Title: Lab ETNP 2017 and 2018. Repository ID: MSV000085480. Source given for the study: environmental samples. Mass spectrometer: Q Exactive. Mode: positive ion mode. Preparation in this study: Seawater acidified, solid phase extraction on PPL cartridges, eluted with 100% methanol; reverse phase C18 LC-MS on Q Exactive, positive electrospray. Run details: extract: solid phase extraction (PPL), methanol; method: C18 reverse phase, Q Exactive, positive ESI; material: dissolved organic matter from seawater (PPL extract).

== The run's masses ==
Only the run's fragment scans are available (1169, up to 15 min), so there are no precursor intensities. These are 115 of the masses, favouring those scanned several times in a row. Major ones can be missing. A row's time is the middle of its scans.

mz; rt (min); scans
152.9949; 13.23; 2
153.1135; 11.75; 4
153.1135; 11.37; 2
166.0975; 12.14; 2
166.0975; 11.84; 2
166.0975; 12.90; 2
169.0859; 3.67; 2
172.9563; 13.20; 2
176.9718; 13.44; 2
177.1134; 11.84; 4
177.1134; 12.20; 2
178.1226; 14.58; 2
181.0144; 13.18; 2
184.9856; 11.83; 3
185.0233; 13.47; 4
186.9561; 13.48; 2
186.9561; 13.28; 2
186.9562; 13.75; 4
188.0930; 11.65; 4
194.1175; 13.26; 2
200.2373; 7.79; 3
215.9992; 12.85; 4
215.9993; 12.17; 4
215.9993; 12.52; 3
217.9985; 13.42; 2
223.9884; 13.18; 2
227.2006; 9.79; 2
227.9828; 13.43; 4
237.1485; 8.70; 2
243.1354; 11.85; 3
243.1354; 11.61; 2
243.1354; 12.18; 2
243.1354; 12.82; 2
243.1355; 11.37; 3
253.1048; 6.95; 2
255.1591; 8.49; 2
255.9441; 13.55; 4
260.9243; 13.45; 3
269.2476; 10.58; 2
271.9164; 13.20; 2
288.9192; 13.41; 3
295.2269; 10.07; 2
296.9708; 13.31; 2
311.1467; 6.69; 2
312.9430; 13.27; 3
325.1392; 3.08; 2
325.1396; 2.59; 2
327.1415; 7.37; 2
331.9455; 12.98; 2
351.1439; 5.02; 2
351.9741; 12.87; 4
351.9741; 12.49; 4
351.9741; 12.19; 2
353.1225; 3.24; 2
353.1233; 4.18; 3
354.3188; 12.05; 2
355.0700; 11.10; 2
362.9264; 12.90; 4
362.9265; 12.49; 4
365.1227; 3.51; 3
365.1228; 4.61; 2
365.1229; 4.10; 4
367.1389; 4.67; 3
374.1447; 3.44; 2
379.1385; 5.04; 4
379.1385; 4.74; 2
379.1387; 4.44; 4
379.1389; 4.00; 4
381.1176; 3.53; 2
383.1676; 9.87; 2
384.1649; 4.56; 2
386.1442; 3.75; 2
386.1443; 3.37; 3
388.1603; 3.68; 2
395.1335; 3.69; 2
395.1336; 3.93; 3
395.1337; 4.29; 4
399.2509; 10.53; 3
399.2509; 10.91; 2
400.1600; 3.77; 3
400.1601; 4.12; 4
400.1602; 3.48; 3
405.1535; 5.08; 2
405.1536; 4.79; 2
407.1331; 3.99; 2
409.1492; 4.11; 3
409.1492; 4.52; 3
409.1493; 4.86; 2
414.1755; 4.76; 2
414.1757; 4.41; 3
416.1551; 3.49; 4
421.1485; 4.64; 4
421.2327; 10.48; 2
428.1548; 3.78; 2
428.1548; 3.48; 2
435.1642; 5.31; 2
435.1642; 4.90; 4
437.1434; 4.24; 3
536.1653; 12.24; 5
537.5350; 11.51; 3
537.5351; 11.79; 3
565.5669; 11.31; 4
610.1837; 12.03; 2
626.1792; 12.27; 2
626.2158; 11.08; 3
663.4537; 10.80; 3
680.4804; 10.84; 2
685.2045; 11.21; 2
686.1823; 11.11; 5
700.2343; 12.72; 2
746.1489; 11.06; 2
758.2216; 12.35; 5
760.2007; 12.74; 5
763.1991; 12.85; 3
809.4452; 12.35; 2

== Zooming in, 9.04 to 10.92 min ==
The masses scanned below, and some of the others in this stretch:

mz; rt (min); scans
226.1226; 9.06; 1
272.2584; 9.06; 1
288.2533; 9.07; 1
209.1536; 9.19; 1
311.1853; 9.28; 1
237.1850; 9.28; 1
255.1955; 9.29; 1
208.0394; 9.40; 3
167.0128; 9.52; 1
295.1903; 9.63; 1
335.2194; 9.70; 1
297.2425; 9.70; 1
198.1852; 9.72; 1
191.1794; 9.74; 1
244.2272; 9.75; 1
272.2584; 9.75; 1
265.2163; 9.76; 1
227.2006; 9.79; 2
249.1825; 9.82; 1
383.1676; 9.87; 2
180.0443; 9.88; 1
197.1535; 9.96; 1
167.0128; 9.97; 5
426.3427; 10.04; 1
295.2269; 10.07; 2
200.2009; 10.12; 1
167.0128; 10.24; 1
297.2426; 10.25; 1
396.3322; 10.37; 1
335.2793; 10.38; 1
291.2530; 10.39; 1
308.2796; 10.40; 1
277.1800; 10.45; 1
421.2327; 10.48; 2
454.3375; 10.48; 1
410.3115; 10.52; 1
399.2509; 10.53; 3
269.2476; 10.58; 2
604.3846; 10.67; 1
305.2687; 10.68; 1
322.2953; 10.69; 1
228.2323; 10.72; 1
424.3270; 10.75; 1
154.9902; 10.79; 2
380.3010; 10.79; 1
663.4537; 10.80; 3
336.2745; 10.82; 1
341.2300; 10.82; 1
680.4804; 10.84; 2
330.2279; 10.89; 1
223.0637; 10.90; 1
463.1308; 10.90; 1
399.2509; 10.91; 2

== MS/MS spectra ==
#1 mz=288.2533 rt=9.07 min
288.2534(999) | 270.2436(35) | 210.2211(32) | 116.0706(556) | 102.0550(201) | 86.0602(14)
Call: Tentatively 2-(dodecylamino)-3-hydroxybutanoic acid, CCCCCCCCCCCCNC(C(=O)O)C(C)O or a related isomer (C16H33NO3, [M+H]+). Confidence 0.59.
Annotated peaks: 102.0550 C4H8NO2+ | 116.0706 C5H10NO2+ | 210.2211 C14H28N+ | 270.2436 C16H32NO2+ | 288.2534 precursor

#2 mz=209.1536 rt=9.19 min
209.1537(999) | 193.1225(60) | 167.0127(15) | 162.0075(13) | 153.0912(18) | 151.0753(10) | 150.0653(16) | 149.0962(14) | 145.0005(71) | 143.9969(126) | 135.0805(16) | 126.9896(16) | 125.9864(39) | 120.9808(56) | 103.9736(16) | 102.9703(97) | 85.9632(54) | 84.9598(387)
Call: Ion formula C13H21O2+; adduct and structure open. A better scan would help confirm this.

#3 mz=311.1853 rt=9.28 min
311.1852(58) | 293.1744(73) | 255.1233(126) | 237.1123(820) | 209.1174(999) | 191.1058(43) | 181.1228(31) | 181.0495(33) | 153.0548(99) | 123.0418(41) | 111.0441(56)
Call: Ion C17H27O5+, likely [M+H]+ of C17H26O5; structure open. Confidence 0.83.
Annotated peaks: 111.0441 C6H7O2+ | 153.0548 C8H9O3+ | 209.1174 C12H17O3+ | 237.1123 C13H17O4+ | 255.1233 C13H19O5+ | 293.1744 C17H25O4+ | 311.1852 precursor

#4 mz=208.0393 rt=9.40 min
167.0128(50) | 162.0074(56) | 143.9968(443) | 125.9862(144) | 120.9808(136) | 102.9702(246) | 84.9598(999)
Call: Likely calcium adduct ion: CaC7H10N3O2+. Confidence 0.80.

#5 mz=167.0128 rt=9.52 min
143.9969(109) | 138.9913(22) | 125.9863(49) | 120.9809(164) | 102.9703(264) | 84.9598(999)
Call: Likely inorganic or metal-containing ion. Confidence 0.80.

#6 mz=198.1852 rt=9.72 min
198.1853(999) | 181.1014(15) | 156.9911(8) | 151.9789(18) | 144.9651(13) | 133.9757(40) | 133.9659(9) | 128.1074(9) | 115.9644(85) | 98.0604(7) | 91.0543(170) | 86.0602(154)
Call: Tentatively N-Octyl-2-pyrrolidone, CCCCCCCCN1CCCC1=O (C12H23NO, [M+H]+). Confidence 0.68.
Annotated peaks: 86.0602 C4H8NO+ | 91.0543 C7H7+ | 128.1074 C7H14NO+ | 198.1853 precursor
Structure candidates for C12H23NO [M+H]+, most likely first: N-Octyl-2-pyrrolidone, CCCCCCCCN1CCCC1=O 0.68 | N-octylbut-2-enamide, CC=CC(=O)NCCCCCCCC 0.04 | not listed 0.28

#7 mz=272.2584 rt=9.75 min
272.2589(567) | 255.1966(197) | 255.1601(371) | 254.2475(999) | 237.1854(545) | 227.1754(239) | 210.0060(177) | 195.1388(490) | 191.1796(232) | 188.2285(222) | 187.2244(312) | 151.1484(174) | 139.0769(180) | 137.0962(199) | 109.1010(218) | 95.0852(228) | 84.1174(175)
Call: Ion formula C16H34NO2+; adduct and structure open.

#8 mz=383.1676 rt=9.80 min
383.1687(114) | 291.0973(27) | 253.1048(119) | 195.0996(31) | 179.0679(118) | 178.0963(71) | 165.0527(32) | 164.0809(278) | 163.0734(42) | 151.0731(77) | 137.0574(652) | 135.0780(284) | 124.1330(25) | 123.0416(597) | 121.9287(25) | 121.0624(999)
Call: Ion formula probably C17H28NaO8+. A better scan would help confirm this. Confidence 0.71.
Annotated peaks: 121.0624 C6H10NaO+ | 123.0416 C5H8NaO2+ | 135.0780 C7H12NaO+ | 137.0574 C6H10NaO2+ | 151.0731 C7H12NaO2+ | 163.0734 C8H12NaO2+ | 179.0679 C8H12NaO3+ | 253.1048 C11H18NaO5+ | 383.1687 precursor

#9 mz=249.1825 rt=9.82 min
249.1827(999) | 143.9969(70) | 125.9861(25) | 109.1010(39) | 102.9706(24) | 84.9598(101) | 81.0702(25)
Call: Ion formula C14H26NaO2+; adduct and structure open. Another ion of the same compound would help confirm this.

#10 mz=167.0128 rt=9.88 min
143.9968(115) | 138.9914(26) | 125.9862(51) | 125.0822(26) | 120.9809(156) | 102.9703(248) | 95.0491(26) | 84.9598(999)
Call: Likely inorganic or metal-containing ion. Confidence 0.80.

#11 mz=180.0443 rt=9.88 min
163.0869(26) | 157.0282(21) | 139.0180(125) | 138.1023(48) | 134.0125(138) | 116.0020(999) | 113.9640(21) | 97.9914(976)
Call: Likely calcium adduct ion: CaC6H10N3O+. Confidence 0.79.

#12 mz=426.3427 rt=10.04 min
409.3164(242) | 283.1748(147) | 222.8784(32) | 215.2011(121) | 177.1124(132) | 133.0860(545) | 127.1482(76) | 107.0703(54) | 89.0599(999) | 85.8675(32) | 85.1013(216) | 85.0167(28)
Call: Tentatively CCCCCCCCCOCCOCCOCCOCCOCCOCCO (C21H44O7, [M+NH4]+). Confidence 0.65. Class: Organooxygen compounds.
Annotated peaks: 85.1013 C6H13+ | 89.0599 C4H9O2+ | 107.0703 C4H11O3+ | 127.1482 C9H19+ | 133.0860 C6H13O3+ | 177.1124 C8H17O4+ | 215.2011 C13H27O2+ | 283.1748 C12H27O7+ | 409.3164 C21H45O7+
Structure candidates for C21H44O7 [M+NH4]+, most likely first: CCCCCCCCCOCCOCCOCCOCCOCCOCCO 0.65 | not listed 0.35

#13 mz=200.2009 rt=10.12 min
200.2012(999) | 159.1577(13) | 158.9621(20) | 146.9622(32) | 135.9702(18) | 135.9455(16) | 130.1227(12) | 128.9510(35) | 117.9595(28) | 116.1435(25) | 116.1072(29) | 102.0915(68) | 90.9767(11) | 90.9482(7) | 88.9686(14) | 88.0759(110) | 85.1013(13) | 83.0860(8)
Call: Likely Dodecanamide, CCCCCCCCCCCC(N)=O or a close isomer (C12H25NO, [M+H]+). Confidence 0.78. Class: Fatty Acyls. A better scan would help confirm this.
Annotated peaks: 83.0860 C6H11+ | 85.1013 C6H13+ | 88.0759 C4H10NO+ | 102.0915 C5H12NO+ | 116.1072 C6H14NO+ | 116.1435 C7H18N+ | 130.1227 C7H16NO+ | 200.2012 precursor

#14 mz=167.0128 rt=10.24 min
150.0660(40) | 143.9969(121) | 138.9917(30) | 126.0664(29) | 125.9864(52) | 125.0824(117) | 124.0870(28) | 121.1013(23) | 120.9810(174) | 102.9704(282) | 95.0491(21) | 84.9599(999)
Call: Likely inorganic or metal-containing ion. Confidence 0.80.

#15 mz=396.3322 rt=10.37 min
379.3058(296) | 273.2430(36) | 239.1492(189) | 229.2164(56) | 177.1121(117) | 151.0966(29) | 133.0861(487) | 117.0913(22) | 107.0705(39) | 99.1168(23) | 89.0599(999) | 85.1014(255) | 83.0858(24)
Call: Tentatively 2-[2-[2-[2-(2-decoxyethoxy)ethoxy]ethoxy]ethoxy]ethanol, CCCCCCCCCCOCCOCCOCCOCCOCCO or a related isomer (C20H42O6, [M+NH4]+). Confidence 0.51. Class: Organooxygen compounds.
Annotated peaks: 85.1014 C6H13+ | 89.0599 C4H9O2+ | 133.0861 C6H13O3+ | 177.1121 C8H17O4+ | 239.1492 C10H23O6+ | 379.3058 C20H43O6+

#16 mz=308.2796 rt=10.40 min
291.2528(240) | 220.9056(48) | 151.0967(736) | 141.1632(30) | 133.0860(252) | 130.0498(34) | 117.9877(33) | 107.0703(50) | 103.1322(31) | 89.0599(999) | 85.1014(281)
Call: Tentatively 2-[2-(2-decoxyethoxy)ethoxy]ethanol, CCCCCCCCCCOCCOCCOCCO or a related isomer (C16H34O4, [M+NH4]+). Confidence 0.56. Class: Organooxygen compounds.
Annotated peaks: 85.1014 C6H13+ | 107.0703 C4H11O3+ | 151.0967 C6H15O4+ | 291.2528 C16H35O4+

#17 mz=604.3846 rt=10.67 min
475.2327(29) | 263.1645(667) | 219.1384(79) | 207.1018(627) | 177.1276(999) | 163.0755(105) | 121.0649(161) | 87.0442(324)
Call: [M+NH4]+ of C34H50O8, probably Cc1cc(CCC(=O)OCCOCCOCCOC(=O)CCc2cc(C)c(O)c(C(C)(C)C)c2)cc(C(C)(C)C)c1O. Confidence 0.85. Class: Benzene and substituted derivatives.
Annotated peaks: 87.0442 C4H7O2+ | 121.0649 C8H9O+ | 163.0755 C10H11O2+ | 177.1276 C12H17O+ | 207.1018 C12H15O3+ | 219.1384 C14H19O2+ | 263.1645 C16H23O3+
Structure candidates for C34H50O8 [M+NH4]+, most likely first: Cc1cc(CCC(=O)OCCOCCOCCOC(=O)CCc2cc(C)c(O)c(C(C)(C)C)c2)cc(C(C)(C)C)c1O 0.85 | not listed 0.15

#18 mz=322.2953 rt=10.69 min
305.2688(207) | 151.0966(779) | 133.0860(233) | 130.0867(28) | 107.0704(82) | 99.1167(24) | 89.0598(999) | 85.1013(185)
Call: Tentatively 2-[2-(2-undecoxyethoxy)ethoxy]ethanol, CCCCCCCCCCCOCCOCCOCCO or a related isomer (C17H36O4, [M+NH4]+). Confidence 0.69. Class: Organooxygen compounds.
Annotated peaks: 85.1013 C6H13+ | 107.0704 C4H11O3+ | 151.0966 C6H15O4+ | 305.2688 C17H37O4+

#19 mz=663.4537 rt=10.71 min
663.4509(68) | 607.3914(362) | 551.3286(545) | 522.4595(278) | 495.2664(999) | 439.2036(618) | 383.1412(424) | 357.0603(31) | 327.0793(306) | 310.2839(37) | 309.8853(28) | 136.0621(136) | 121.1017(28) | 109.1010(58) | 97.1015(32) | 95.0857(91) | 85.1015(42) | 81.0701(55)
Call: Neutral losses: C4H8 to 607.3914. Fragments with one fitting formula: 136.0621 C5H6N5+, 109.1010 C8H13+, 95.0857 C7H11+, 81.0701 C6H9+. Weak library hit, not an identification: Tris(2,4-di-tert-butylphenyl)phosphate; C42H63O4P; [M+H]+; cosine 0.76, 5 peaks.

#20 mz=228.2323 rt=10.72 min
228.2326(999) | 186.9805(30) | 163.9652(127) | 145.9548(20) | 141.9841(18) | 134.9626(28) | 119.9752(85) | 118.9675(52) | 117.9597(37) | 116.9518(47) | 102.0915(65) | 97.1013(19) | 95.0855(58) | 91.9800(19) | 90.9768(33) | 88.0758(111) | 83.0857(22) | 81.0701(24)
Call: Ion formula C14H30NO+; adduct and structure open.

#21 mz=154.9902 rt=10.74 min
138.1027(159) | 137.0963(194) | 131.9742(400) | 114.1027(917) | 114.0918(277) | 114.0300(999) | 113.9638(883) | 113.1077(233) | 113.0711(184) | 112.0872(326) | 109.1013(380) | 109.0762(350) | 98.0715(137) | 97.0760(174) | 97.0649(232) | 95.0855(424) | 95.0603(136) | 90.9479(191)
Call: No confident match or formula.

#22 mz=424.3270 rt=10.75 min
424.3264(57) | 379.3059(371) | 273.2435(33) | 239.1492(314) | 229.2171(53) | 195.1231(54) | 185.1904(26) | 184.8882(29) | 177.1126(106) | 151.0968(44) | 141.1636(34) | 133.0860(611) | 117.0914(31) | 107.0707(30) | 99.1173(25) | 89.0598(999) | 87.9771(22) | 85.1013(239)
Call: Ion formula probably C21H46NO7+. Confidence 0.58.
Annotated peaks: 85.1013 C6H13+ | 89.0598 C4H9O2+ | 133.0860 C6H13O3+ | 151.0968 C6H15O4+ | 177.1126 C8H17O4+ | 195.1231 C8H19O5+ | 229.2171 C14H29O2+ | 239.1492 C10H23O6+ | 379.3059 C20H43O6+ | 424.3264 precursor
Structure candidates for C21H42O7 [M+NH4]+, most likely first: CCCCCCCCCCOCCOCCOCCOCCOCCOC=O (in silico) 0.13 | not listed 0.87

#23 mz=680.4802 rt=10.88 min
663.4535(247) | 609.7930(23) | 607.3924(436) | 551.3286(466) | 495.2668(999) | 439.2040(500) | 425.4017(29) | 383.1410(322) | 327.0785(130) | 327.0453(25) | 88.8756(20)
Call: [M+NH4]+ of C42H63O4P, probably Tris(2,4-di-tert-butylphenyl)phosphate, CC(C)(C)c1ccc(OP(=O)(Oc2ccc(C(C)(C)C)cc2C(C)(C)C)Oc2ccc(C(C)(C)C)cc2C(C)(C)C)c(C(C)(C)C)c1. Confidence 0.84. Class: Organic phosphoric acids and derivatives.
Annotated peaks: 327.0785 C18H16O4P+ | 383.1410 C22H24O4P+ | 439.2040 C26H32O4P+ | 495.2668 C30H40O4P+ | 551.3286 C34H48O4P+ | 607.3924 C38H56O4P+ | 663.4535 C42H64O4P+
Structure candidates for C42H63O4P [M+NH4]+, most likely first: Tris(2,4-di-tert-butylphenyl)phosphate, CC(C)(C)c1ccc(OP(=O)(Oc2ccc(C(C)(C)C)cc2C(C)(C)C)Oc2ccc(C(C)(C)C)cc2C(C)(C)C)c(C(C)(C)C)c1 0.84 | not listed 0.16

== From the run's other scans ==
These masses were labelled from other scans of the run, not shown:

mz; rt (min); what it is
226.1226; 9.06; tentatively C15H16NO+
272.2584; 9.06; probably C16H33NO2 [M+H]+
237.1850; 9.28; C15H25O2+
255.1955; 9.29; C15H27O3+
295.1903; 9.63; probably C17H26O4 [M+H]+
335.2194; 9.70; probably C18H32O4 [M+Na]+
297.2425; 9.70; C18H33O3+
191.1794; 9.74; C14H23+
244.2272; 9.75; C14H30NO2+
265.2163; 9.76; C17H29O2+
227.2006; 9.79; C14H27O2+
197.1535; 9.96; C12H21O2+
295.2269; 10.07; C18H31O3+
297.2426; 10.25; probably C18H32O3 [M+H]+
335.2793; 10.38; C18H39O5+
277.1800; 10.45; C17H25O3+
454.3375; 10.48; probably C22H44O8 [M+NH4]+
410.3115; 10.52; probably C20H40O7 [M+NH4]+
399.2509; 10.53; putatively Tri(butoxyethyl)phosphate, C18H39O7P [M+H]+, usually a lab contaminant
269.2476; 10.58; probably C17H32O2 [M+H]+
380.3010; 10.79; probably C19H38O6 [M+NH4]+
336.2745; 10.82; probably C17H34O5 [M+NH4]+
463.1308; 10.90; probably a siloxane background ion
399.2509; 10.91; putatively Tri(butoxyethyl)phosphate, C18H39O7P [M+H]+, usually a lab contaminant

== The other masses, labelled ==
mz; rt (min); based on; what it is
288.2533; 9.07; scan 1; tentatively 2-(dodecylamino)-3-hydroxybutanoic acid or an isomer, C16H33NO3 [M+H]+
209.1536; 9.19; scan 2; probably C13H21O2+
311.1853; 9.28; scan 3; probably C17H26O5 [M+H]+
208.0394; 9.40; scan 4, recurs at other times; probably a calcium adduct ion (perhaps background, or a peak's tail)
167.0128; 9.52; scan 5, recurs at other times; probably an inorganic or metal-containing ion (perhaps background, or a peak's tail)
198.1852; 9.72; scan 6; tentatively N-Octyl-2-pyrrolidone, C12H23NO [M+H]+, usually a lab contaminant
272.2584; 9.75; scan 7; probably C16H34NO2+
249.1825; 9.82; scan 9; probably C14H26NaO2+
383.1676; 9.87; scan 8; tentatively C17H28NaO8+
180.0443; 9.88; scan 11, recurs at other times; probably a calcium adduct ion (perhaps background, or a peak's tail)
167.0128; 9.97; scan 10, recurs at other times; probably an inorganic or metal-containing ion (perhaps background, or a peak's tail)
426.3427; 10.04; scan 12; tentatively CCCCCCCCCOCCOCCOCCOCCOCCOCCO, C21H44O7 [M+NH4]+, usually a lab contaminant
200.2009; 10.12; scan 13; likely Dodecanamide or an isomer, C12H25NO [M+H]+, usually a lab contaminant
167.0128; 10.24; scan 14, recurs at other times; probably an inorganic or metal-containing ion (perhaps background, or a peak's tail)
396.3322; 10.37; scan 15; tentatively 2-[2-[2-[2-(2-decoxyethoxy)ethoxy]ethoxy]ethoxy]ethanol or an isomer, C20H42O6 [M+NH4]+, usually a lab contaminant
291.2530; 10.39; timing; probably [M+H]+ of the molecule that gives 308.2796 (tentatively 2-[2-(2-decoxyethoxy)ethoxy]ethanol or an isomer), usually a lab contaminant
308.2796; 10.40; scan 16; tentatively 2-[2-(2-decoxyethoxy)ethoxy]ethanol or an isomer, C16H34O4 [M+NH4]+, usually a lab contaminant
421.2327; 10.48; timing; probably [M+Na]+ of the molecule that gives 399.2509 (putatively Tri(butoxyethyl)phosphate), usually a lab contaminant
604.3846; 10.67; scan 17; likely Cc1cc(CCC(=O)OCCOCCOCCOC(=O)CCc2cc(C)c(O)c(C(C)(C)C)c2)cc(C(C)(C)C)c1O, C34H50O8 [M+NH4]+, usually a lab contaminant
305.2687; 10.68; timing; probably [M+H]+ of the molecule that gives 322.2953 (tentatively 2-[2-(2-undecoxyethoxy)ethoxy]ethanol or an isomer), usually a lab contaminant
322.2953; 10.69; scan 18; tentatively 2-[2-(2-undecoxyethoxy)ethoxy]ethanol or an isomer, C17H36O4 [M+NH4]+, usually a lab contaminant
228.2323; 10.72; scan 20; probably C14H30NO+
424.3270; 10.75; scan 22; tentatively C21H46NO7+
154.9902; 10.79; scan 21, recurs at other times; not assigned (perhaps background, or a peak's tail)
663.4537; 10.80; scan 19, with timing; probably [M+H]+ of the molecule that gives 680.4804 (likely Tris(2,4-di-tert-butylphenyl)phosphate), usually a lab contaminant
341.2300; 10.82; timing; probably [M+Na]+ of the molecule that gives 336.2745 (C17H34O5)
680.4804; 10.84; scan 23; likely Tris(2,4-di-tert-butylphenyl)phosphate, C42H63O4P [M+NH4]+, usually a lab contaminant
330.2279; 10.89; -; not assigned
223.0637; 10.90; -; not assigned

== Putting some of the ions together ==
- At 10.40 min, 2 masses probably come from one molecule, tentatively 2-[2-(2-decoxyethoxy)ethoxy]ethanol or an isomer (C16H34O4), usually a lab contaminant: 308.2796 [M+NH4]+ and 291.2530 [M+H]+.
- At 10.53 min, 2 masses probably come from one molecule, putatively Tri(butoxyethyl)phosphate (C18H39O7P), usually a lab contaminant: 399.2509 [M+H]+ and 421.2327 [M+Na]+.
- At 10.69 min, 2 masses probably come from one molecule, tentatively 2-[2-(2-undecoxyethoxy)ethoxy]ethanol or an isomer (C17H36O4), usually a lab contaminant: 322.2953 [M+NH4]+ and 305.2687 [M+H]+.
- At 10.82 min, 2 masses probably come from one molecule, C17H34O5: 336.2745 [M+NH4]+ and 341.2300 [M+Na]+.
- At 10.84 min, 2 masses probably come from one molecule, likely Tris(2,4-di-tert-butylphenyl)phosphate (C42H63O4P), usually a lab contaminant: 680.4804 [M+NH4]+ and 663.4537 [M+H]+.